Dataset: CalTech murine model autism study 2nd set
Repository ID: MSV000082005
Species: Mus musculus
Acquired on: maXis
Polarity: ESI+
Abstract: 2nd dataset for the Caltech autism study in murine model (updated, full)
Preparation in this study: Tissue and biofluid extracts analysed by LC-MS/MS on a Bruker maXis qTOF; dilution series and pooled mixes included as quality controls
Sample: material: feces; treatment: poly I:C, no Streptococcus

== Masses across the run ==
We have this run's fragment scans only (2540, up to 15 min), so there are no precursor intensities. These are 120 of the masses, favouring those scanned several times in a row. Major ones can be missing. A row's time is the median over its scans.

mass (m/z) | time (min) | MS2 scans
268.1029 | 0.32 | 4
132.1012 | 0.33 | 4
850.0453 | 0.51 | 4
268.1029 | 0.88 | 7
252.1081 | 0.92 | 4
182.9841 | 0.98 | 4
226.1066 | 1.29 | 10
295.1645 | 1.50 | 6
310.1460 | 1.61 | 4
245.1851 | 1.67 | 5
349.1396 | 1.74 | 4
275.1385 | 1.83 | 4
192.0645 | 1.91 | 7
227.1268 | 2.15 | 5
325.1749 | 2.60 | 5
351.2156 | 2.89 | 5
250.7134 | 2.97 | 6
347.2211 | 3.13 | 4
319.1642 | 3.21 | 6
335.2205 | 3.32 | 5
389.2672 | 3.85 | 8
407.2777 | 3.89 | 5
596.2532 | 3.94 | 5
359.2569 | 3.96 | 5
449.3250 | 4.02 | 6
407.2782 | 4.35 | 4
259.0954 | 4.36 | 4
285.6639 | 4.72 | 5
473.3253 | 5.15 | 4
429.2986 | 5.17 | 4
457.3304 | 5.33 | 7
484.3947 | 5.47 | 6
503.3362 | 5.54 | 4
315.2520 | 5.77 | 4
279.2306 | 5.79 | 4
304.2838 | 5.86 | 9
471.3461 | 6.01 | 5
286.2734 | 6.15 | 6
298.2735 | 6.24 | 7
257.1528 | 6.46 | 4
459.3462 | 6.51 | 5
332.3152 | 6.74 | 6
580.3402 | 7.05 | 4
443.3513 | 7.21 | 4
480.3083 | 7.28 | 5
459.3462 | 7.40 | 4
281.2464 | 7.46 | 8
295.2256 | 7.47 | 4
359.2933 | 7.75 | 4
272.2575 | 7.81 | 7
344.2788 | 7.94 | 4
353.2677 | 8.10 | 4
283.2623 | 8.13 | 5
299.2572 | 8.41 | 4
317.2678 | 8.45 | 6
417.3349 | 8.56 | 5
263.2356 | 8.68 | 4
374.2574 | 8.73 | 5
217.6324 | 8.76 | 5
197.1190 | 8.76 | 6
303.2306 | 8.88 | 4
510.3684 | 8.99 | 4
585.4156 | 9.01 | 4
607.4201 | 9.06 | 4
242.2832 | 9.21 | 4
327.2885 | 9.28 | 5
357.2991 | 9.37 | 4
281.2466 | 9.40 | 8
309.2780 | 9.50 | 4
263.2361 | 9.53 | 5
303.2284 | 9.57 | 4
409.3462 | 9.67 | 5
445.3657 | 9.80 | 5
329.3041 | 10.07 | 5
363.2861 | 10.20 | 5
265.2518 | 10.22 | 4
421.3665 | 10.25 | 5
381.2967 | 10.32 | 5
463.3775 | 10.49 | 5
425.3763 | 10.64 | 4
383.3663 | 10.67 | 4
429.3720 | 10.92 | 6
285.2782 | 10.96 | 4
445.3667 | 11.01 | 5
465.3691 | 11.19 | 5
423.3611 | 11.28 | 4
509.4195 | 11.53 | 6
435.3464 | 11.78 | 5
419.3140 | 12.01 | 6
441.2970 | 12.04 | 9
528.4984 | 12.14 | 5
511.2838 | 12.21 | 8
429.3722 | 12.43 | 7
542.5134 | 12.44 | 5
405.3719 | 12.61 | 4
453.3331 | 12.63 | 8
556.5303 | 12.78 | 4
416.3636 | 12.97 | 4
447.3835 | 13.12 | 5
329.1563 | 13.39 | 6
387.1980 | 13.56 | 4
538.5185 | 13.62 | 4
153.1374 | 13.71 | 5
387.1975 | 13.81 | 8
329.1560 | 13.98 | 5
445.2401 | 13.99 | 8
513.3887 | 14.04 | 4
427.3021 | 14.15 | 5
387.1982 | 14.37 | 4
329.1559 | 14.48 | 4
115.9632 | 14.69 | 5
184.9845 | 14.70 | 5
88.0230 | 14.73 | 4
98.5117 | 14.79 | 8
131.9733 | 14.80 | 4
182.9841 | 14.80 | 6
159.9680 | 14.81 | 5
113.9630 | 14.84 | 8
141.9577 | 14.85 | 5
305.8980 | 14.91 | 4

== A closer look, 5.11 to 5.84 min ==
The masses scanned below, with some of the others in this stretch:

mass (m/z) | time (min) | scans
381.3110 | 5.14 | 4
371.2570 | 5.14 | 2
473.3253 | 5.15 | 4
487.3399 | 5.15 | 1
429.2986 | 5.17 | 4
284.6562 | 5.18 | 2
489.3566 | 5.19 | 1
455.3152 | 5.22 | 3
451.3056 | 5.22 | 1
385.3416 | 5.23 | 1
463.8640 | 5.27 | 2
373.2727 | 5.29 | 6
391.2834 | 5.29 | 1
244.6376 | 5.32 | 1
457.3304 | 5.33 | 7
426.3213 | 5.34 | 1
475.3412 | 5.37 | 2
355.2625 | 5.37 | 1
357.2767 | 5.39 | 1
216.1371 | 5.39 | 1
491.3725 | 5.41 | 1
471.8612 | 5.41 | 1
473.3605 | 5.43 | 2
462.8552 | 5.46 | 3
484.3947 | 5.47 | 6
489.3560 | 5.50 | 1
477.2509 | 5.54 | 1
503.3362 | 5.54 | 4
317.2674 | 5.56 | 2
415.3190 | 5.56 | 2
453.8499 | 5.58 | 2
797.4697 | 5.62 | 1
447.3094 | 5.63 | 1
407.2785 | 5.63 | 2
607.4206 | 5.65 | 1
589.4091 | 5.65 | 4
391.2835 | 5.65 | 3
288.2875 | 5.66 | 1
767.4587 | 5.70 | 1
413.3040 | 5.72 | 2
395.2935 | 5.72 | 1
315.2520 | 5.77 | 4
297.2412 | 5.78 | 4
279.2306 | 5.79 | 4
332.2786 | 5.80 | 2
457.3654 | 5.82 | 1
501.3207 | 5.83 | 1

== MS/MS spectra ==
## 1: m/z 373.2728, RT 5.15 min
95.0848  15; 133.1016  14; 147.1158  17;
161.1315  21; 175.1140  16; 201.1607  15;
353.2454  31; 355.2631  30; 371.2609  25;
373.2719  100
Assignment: Composition C24H37O3+; not identified further.

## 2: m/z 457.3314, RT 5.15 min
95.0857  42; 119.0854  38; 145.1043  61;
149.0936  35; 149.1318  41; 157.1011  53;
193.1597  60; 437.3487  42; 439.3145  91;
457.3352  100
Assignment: By mass alone: 149.1318 C11H17+, 119.0854 C9H11+, 95.0857 C7H11+. No confident formula. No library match.

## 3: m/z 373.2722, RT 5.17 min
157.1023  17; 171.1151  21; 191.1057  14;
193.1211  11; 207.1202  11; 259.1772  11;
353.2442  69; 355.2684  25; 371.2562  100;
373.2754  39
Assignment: Ion formula probably C24H37O3+.

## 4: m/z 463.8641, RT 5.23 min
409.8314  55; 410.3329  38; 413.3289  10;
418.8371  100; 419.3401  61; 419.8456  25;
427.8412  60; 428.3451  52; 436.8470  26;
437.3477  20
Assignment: Losses from the precursor: 2 H2O to 427.8412, 3 H2O to 409.8314. No confident formula. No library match.

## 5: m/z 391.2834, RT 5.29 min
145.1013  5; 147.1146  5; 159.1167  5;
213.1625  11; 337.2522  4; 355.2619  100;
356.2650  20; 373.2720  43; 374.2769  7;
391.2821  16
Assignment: [M+H-H2O]+, C24H40O5, CC(CCC(=O)O)C1CCC2C3C(O)CC4CC(O)CCC4(C)C3CC(O)C12C, cholic acid [level 2] Alternative with the same formula: 1beta,3alpha,7alpha-Trihydroxy-5beta-cholan-24-oic Acid (CC(CCC(=O)O)C1CCC2C3C(O)CC4CC(O)CC(O)C4(C)C3CCC12C). Class: Lipids and lipid-like molecules > Steroids and steroid derivatives.
Annotated peaks: 145.1013 C11H13+; 159.1167 C12H15+; 213.1625 C16H21+ (loss of C8H18O4); 337.2522 C24H33O+ (loss of 3 H2O); 355.2619 C24H35O2+ (loss of 2 H2O); 373.2720 C24H37O3+ (loss of H2O); 391.2821 precursor

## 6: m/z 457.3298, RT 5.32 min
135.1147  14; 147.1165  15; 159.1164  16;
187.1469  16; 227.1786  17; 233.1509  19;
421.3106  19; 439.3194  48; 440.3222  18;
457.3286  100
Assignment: Composition C29H45O4+; not identified further.

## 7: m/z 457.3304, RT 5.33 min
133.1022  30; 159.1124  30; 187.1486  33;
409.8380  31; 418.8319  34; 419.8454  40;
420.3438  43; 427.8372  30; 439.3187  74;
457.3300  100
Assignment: Composition C29H45O4+; not identified further. Much of the strong signal is not assigned to this ion.

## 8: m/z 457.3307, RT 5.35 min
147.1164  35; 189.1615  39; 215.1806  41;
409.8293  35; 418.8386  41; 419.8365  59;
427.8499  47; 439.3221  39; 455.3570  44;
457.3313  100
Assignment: Ion formula probably C29H45O4+. Much of the strong signal is not assigned to this ion.

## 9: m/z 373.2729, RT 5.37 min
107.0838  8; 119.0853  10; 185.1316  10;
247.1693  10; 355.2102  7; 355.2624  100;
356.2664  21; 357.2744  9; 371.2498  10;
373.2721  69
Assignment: Elutes with scan 5, and the two masses fit one molecule, C24H40O5, as [M+H-H2O]+ there and [M+H-2H2O]+ here. So this ion is probably C24H37O3+.
Annotated peaks: 119.0853 C9H11+; 185.1316 C14H17+ (loss of C10H20O3); 355.2624 C24H35O2+ (loss of H2O); 373.2721 precursor

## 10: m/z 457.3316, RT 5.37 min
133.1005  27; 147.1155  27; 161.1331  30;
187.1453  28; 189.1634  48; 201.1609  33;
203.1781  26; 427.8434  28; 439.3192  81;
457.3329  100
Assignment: Losses from the precursor: H2O to 439.3192. By mass alone: 147.1155 C11H15+, 133.1005 C10H13+. No confident formula. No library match.

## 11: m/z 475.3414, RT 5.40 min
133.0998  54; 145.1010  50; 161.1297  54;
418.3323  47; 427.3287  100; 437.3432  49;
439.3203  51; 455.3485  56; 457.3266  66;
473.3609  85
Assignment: Composition C29H47O5+; not identified further.

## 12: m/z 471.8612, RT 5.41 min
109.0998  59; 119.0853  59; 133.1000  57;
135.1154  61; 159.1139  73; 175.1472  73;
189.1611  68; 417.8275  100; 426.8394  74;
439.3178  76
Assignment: Losses from the precursor: CH3NO to 426.8394, 3 H2O to 417.8275. By mass alone: 133.1000 C10H13+, 119.0853 C9H11+. No confident formula. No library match.

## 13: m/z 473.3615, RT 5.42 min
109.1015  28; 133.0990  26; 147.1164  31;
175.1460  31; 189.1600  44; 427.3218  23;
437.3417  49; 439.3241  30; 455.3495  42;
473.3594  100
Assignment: Composition C30H49O4+; not identified further.

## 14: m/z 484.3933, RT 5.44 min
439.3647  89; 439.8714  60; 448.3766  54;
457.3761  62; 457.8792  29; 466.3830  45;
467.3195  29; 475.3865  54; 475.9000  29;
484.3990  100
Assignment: Losses from the precursor: H2O to 466.3830. No confident formula. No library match.

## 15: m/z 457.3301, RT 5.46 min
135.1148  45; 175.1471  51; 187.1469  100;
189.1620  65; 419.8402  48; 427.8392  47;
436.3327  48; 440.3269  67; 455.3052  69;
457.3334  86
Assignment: No confident formula. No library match.

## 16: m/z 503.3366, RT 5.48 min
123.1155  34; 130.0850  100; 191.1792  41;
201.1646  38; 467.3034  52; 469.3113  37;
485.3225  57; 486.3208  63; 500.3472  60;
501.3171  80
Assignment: Ion formula probably C30H47O6+. This scan alone may not settle the call.

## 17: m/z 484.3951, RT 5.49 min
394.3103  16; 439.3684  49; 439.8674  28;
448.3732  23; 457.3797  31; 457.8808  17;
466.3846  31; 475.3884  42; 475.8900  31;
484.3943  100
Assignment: Losses from the precursor: H2O to 466.3846, 2 H2O to 448.3732. No confident formula. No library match.

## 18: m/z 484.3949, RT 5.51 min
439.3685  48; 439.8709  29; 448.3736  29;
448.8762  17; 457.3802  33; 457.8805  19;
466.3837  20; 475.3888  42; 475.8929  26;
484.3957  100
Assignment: Losses from the precursor: H2O to 466.3837, 2 H2O to 448.3736. No confident formula. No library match.

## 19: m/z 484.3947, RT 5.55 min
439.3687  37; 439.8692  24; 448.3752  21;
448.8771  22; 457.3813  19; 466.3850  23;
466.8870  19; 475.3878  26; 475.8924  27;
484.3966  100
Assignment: Losses from the precursor: HCN to 457.3813. No confident formula. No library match.

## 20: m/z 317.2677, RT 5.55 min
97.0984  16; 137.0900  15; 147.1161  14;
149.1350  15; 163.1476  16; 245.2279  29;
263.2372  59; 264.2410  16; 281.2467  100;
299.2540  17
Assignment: Composition C18H37O4+; not identified further.

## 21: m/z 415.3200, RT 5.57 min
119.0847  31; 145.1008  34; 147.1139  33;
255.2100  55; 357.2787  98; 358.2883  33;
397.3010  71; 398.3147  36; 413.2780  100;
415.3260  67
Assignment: By mass alone: 145.1008 C11H13+, 119.0847 C9H11+. No confident formula. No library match.

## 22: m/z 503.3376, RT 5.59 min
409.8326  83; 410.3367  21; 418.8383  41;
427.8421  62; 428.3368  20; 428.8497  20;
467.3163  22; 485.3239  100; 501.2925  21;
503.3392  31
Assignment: Ion formula probably C30H47O6+. This scan alone may not settle the call.

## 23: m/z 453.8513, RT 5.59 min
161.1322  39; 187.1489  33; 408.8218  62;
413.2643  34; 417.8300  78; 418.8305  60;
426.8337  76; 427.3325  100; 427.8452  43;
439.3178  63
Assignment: Losses from the precursor: 2 H2O to 417.8300. By mass alone: 161.1322 C12H17+. No confident formula. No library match.

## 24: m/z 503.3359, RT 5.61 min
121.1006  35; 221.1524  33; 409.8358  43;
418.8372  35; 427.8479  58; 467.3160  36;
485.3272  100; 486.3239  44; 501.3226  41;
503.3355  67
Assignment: Ion formula probably C30H47O6+.

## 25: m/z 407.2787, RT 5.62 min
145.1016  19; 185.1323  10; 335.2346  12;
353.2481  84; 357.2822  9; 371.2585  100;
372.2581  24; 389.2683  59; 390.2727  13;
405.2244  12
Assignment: Ion C24H39O5+, likely [M+H]+ of C24H38O5; structure open.

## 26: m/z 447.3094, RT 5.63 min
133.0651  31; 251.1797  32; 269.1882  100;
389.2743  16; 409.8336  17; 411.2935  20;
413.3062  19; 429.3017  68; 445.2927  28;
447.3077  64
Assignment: Composition C27H43O5+; not identified further.

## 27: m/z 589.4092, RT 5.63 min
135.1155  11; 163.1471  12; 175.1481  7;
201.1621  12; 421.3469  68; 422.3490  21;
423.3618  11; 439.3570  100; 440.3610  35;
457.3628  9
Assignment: Ion C35H57O7+, likely [M+H]+ of C35H56O7; structure open.

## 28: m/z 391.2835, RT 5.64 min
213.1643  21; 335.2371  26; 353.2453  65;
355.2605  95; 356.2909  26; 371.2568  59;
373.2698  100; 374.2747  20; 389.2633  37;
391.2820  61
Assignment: Composition C24H39O4+; not identified further. This scan alone may not settle the call.

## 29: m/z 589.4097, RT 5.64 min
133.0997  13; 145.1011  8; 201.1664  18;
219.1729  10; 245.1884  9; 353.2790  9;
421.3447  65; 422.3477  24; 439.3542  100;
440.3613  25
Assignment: Ion C35H57O7+, likely [M+H]+ of C35H56O7; structure open.
Annotated peaks: 133.0997 C10H13+; 145.1011 C11H13+; 219.1729 C15H23O+; 245.1884 C17H25O+; 421.3447 C30H45O+ (loss of C5H12O6); 439.3542 C30H47O2+ (loss of C5H10O5); 440.3613 C30H48O2+•

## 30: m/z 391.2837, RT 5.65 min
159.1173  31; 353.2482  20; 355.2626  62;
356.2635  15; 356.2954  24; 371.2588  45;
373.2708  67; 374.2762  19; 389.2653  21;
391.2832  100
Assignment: Composition C24H39O4+; not identified further. This scan alone may not settle the call.

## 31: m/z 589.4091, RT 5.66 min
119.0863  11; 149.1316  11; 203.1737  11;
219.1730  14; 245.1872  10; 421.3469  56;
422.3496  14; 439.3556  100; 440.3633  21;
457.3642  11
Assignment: Composition C35H57O7+; not identified further. This scan alone may not settle the call.
Annotated peaks: 149.1316 C11H17+; 219.1730 C15H23O+; 439.3556 C30H47O2+ (loss of C5H10O5); 440.3633 C30H48O2+•; 457.3642 C30H49O3+ (loss of C5H8O4)

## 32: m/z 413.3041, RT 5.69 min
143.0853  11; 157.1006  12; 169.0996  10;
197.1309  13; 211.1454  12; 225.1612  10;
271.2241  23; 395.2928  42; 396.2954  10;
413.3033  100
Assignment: Ion C27H41O3+, likely [M+H-2H2O]+ of C27H44O5; structure open. Class: Steroids and steroid derivatives.
Annotated peaks: 143.0853 C11H11+; 157.1006 C12H13+; 169.0996 C13H13+; 197.1309 C15H17+; 395.2928 C27H39O2+ (loss of H2O); 413.3033 precursor

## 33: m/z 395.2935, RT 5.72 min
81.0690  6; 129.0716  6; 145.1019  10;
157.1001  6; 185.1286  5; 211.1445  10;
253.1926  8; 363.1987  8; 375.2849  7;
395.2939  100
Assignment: Ion formula probably C27H39O2+. This ion alone may not settle the call.

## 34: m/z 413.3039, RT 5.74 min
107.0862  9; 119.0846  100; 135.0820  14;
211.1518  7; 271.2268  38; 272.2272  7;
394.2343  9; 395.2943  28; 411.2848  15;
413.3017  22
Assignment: Ion C27H41O3+, likely [M+H]+ of C27H40O3; structure open.
Annotated peaks: 119.0846 C9H11+; 413.3017 precursor
Candidates, with the chance of each: Calcipotriol, C=C1C(=CC=C2CCCC3(C)C2CCC3C(C)C=CC(O)C2CC2)CC(O)CC1O as [M+H]+: 47%; Hecogenin, CC1CCC2(OC1)OC1CC3C4CCC5CC(O)CCC5(C)C4CC(=O)C3(C)C1C2C as [M+H-H2O]+: 5%; other: 48%

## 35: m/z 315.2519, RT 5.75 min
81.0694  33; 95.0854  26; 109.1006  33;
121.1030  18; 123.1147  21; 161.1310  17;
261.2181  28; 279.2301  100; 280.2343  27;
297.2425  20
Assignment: Ion C18H35O4+, likely [M+H]+ of C18H34O4; structure open. This scan alone may not settle the call.
Annotated peaks: 81.0694 C6H9+; 95.0854 C7H11+; 109.1006 C8H13+; 161.1310 C12H17+; 279.2301 C18H31O2+ (loss of 2 H2O)
Candidates for C18H34O4 [M+H]+, with the chance of each: 18-hydroxy-(9,10)-epoxy-octadecanoate, O=C(O)CCCCCCCC1OC1CCCCCCCCO: 7%; other: 93%

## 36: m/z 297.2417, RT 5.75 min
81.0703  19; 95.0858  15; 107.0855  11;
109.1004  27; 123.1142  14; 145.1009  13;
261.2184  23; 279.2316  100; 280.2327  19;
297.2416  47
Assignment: Appears at about the same time as scan 35, and together they fit one molecule, C18H34O4, as [M+H]+ there and [M+H-H2O]+ here. So this ion is probably C18H33O3+.
Annotated peaks: 81.0703 C6H9+; 95.0858 C7H11+; 107.0855 C8H11+ (loss of C10H22O3); 109.1004 C8H13+ (loss of C10H20O3); 145.1009 C11H13+; 279.2316 C18H31O2+ (loss of H2O); 297.2416 precursor

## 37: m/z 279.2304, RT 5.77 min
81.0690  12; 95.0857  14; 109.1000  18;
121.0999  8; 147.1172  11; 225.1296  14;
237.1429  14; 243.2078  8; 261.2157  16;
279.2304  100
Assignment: Appears at about the same time as scan 35, and together they fit one molecule, C18H34O4, as [M+H]+ there and [M+H-2H2O]+ here. That would make the ion C18H31O2+.

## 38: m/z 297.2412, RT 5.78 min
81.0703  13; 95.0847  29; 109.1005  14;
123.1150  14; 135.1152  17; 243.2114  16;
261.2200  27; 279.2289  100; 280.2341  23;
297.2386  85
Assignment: Appears at about the same time as scan 35, and the two masses fit one molecule, C18H34O4, as [M+H]+ there and [M+H-H2O]+ here. From this scan alone: Losses from the precursor: H2O to 279.2289, 2 H2O to 261.2200. By mass alone: 109.1005 C8H13+, 95.0847 C7H11+. No confident formula. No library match.

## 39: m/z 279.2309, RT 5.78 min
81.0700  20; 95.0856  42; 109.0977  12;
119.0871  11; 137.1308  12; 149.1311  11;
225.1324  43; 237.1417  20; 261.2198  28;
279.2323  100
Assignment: Comes out with scan 35, and together they fit one molecule, C18H34O4, as [M+H]+ there and [M+H-2H2O]+ here. Going by this scan only: Losses from the precursor: H2O to 261.2198. By mass alone: 149.1311 C11H17+, 95.0856 C7H11+, 81.0700 C6H9+. No confident formula. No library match.

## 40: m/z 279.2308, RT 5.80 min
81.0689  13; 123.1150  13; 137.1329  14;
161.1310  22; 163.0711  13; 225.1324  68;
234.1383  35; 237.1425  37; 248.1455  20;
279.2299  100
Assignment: Appears at about the same time as scan 35, and the two masses fit one molecule, C18H34O4, as [M+H]+ there and [M+H-2H2O]+ here. So this ion is probably C18H31O2+.

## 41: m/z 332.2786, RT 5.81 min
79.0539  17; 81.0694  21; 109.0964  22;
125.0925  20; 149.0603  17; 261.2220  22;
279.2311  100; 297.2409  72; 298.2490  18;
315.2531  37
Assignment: Appears at about the same time as scan 35, and the two masses fit one molecule, C18H34O4, as [M+H]+ there and [M+NH4]+ here. That would make the ion C18H38NO4+.

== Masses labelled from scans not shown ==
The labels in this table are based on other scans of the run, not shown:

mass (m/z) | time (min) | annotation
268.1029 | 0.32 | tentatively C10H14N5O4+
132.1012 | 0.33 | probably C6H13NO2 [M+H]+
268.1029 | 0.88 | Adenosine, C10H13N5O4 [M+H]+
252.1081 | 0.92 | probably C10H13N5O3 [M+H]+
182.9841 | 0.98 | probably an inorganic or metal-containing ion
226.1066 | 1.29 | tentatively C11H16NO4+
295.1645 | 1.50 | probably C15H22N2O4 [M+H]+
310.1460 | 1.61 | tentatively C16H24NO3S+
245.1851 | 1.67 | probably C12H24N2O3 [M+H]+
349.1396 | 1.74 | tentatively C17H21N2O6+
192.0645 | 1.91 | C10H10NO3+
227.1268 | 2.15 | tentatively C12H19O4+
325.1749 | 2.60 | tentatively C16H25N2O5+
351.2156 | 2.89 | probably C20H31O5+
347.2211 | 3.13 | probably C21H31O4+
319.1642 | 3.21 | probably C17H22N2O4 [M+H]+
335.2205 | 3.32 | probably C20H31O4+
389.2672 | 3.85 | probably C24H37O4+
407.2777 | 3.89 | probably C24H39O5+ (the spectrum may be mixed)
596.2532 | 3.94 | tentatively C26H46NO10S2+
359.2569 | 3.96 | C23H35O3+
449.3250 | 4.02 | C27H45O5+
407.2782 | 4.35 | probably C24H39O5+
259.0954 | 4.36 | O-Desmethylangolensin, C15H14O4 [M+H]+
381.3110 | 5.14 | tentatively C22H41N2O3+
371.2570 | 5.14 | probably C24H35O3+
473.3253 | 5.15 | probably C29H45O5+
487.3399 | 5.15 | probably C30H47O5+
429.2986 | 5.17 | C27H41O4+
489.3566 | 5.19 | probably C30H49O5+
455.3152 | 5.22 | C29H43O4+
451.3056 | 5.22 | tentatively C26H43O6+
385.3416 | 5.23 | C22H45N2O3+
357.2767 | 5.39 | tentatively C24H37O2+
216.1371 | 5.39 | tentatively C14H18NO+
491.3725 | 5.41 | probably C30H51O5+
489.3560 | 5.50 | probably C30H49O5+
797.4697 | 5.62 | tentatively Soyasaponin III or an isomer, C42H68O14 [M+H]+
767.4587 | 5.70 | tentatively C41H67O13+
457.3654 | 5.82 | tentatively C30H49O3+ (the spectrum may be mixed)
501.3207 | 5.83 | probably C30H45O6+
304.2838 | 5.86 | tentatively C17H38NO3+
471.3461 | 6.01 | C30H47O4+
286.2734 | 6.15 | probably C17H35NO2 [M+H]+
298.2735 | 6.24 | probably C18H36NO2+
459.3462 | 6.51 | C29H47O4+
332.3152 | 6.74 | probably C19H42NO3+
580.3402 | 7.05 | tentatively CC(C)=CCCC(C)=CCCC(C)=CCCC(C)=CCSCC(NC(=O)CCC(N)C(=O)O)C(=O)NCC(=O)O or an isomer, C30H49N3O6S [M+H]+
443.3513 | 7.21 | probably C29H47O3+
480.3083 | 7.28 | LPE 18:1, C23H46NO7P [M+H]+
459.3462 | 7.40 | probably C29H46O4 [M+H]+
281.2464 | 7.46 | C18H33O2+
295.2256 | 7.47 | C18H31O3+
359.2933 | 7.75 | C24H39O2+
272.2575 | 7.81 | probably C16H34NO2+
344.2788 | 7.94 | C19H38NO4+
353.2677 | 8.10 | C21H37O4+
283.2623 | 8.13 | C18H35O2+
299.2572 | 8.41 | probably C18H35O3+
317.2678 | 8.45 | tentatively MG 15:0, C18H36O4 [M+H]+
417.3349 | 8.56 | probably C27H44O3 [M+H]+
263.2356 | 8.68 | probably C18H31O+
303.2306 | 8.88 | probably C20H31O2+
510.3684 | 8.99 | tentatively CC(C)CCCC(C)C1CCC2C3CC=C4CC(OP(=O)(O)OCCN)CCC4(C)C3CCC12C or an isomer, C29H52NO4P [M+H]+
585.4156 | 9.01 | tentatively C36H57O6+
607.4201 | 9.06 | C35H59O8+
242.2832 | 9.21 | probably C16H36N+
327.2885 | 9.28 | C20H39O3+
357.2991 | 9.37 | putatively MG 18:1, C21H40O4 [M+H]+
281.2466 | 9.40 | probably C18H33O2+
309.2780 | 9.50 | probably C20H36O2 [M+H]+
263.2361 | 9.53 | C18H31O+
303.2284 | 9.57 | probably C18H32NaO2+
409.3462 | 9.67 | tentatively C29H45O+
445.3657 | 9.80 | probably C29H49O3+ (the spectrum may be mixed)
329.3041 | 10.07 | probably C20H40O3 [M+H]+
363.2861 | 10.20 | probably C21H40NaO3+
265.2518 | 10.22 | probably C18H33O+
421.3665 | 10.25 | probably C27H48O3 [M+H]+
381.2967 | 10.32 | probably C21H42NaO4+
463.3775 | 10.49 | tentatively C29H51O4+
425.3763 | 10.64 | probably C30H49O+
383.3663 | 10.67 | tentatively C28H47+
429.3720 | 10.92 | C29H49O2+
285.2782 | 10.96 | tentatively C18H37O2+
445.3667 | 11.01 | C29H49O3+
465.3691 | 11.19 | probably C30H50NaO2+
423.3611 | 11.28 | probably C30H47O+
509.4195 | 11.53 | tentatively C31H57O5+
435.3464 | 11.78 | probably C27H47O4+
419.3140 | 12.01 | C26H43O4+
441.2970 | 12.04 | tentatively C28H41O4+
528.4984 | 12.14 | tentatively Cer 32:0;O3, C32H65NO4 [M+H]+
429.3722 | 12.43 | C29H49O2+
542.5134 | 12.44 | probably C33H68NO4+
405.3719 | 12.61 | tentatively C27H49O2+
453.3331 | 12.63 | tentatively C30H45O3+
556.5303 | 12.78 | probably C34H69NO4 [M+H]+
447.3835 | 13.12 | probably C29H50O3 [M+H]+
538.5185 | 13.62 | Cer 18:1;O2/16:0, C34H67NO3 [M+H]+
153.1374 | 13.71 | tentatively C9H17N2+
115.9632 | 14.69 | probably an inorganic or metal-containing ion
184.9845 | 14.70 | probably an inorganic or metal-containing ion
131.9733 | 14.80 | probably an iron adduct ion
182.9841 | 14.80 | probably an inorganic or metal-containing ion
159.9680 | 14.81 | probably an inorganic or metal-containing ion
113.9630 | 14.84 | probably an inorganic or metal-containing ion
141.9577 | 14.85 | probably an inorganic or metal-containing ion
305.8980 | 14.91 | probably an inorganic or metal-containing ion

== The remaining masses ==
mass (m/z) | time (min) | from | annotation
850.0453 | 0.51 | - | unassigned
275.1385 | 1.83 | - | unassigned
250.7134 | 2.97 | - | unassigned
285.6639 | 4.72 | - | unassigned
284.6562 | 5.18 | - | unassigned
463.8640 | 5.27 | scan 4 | unassigned
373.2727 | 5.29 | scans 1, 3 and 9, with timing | probably [M+H-2H2O]+ of the molecule that gives 391.2834 (putatively cholic acid or an isomer)
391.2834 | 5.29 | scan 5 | putatively cholic acid or an isomer, C24H40O5 [M+H-H2O]+
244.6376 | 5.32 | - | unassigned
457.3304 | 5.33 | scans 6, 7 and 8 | probably C29H45O4+
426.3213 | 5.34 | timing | probably [M+NH4]+ of the molecule that gives 391.2834 (putatively cholic acid or an isomer)
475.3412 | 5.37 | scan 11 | probably C29H47O5+
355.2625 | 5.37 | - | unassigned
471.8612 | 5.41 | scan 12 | unassigned
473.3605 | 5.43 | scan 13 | probably C30H49O4+
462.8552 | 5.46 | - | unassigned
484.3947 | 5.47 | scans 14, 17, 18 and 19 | unassigned
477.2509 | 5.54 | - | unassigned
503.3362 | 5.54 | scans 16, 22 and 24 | tentatively C30H47O6+
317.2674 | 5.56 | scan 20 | probably C18H37O4+
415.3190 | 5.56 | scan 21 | unassigned
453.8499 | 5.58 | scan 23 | unassigned
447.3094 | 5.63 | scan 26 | probably C27H43O5+
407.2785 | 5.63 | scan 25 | probably C24H38O5 [M+H]+
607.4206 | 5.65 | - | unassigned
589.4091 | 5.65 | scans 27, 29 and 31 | probably C35H56O7 [M+H]+
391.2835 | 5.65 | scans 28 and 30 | probably C24H39O4+
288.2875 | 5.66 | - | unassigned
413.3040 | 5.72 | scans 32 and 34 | probably C27H44O5 [M+H-2H2O]+
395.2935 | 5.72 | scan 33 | tentatively C27H39O2+
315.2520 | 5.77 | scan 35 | probably C18H34O4 [M+H]+
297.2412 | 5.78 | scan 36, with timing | probably [M+H-H2O]+ of the molecule that gives 315.2520 (C18H34O4)
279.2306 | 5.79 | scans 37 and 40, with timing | probably [M+H-2H2O]+ of the molecule that gives 315.2520 (C18H34O4)
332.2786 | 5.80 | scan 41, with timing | probably [M+NH4]+ of the molecule that gives 315.2520 (C18H34O4)
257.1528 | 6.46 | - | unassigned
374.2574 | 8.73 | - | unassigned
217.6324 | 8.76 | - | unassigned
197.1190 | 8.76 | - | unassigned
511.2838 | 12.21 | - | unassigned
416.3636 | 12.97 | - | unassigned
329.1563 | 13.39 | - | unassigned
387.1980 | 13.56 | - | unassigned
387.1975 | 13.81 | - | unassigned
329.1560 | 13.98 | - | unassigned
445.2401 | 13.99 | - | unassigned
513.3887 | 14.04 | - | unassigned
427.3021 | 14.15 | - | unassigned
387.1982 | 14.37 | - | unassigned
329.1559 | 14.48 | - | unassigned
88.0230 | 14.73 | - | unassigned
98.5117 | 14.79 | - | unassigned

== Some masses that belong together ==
- At 5.29 min, 3 masses probably come from one molecule, putatively cholic acid or an isomer (C24H40O5): 391.2834 [M+H-H2O]+, 426.3213 [M+NH4]+ and 373.2727 [M+H-2H2O]+.
- At 5.77 min, 4 masses probably come from one molecule, C18H34O4: 315.2520 [M+H]+, 332.2786 [M+NH4]+, 297.2412 [M+H-H2O]+ and 279.2306 [M+H-2H2O]+.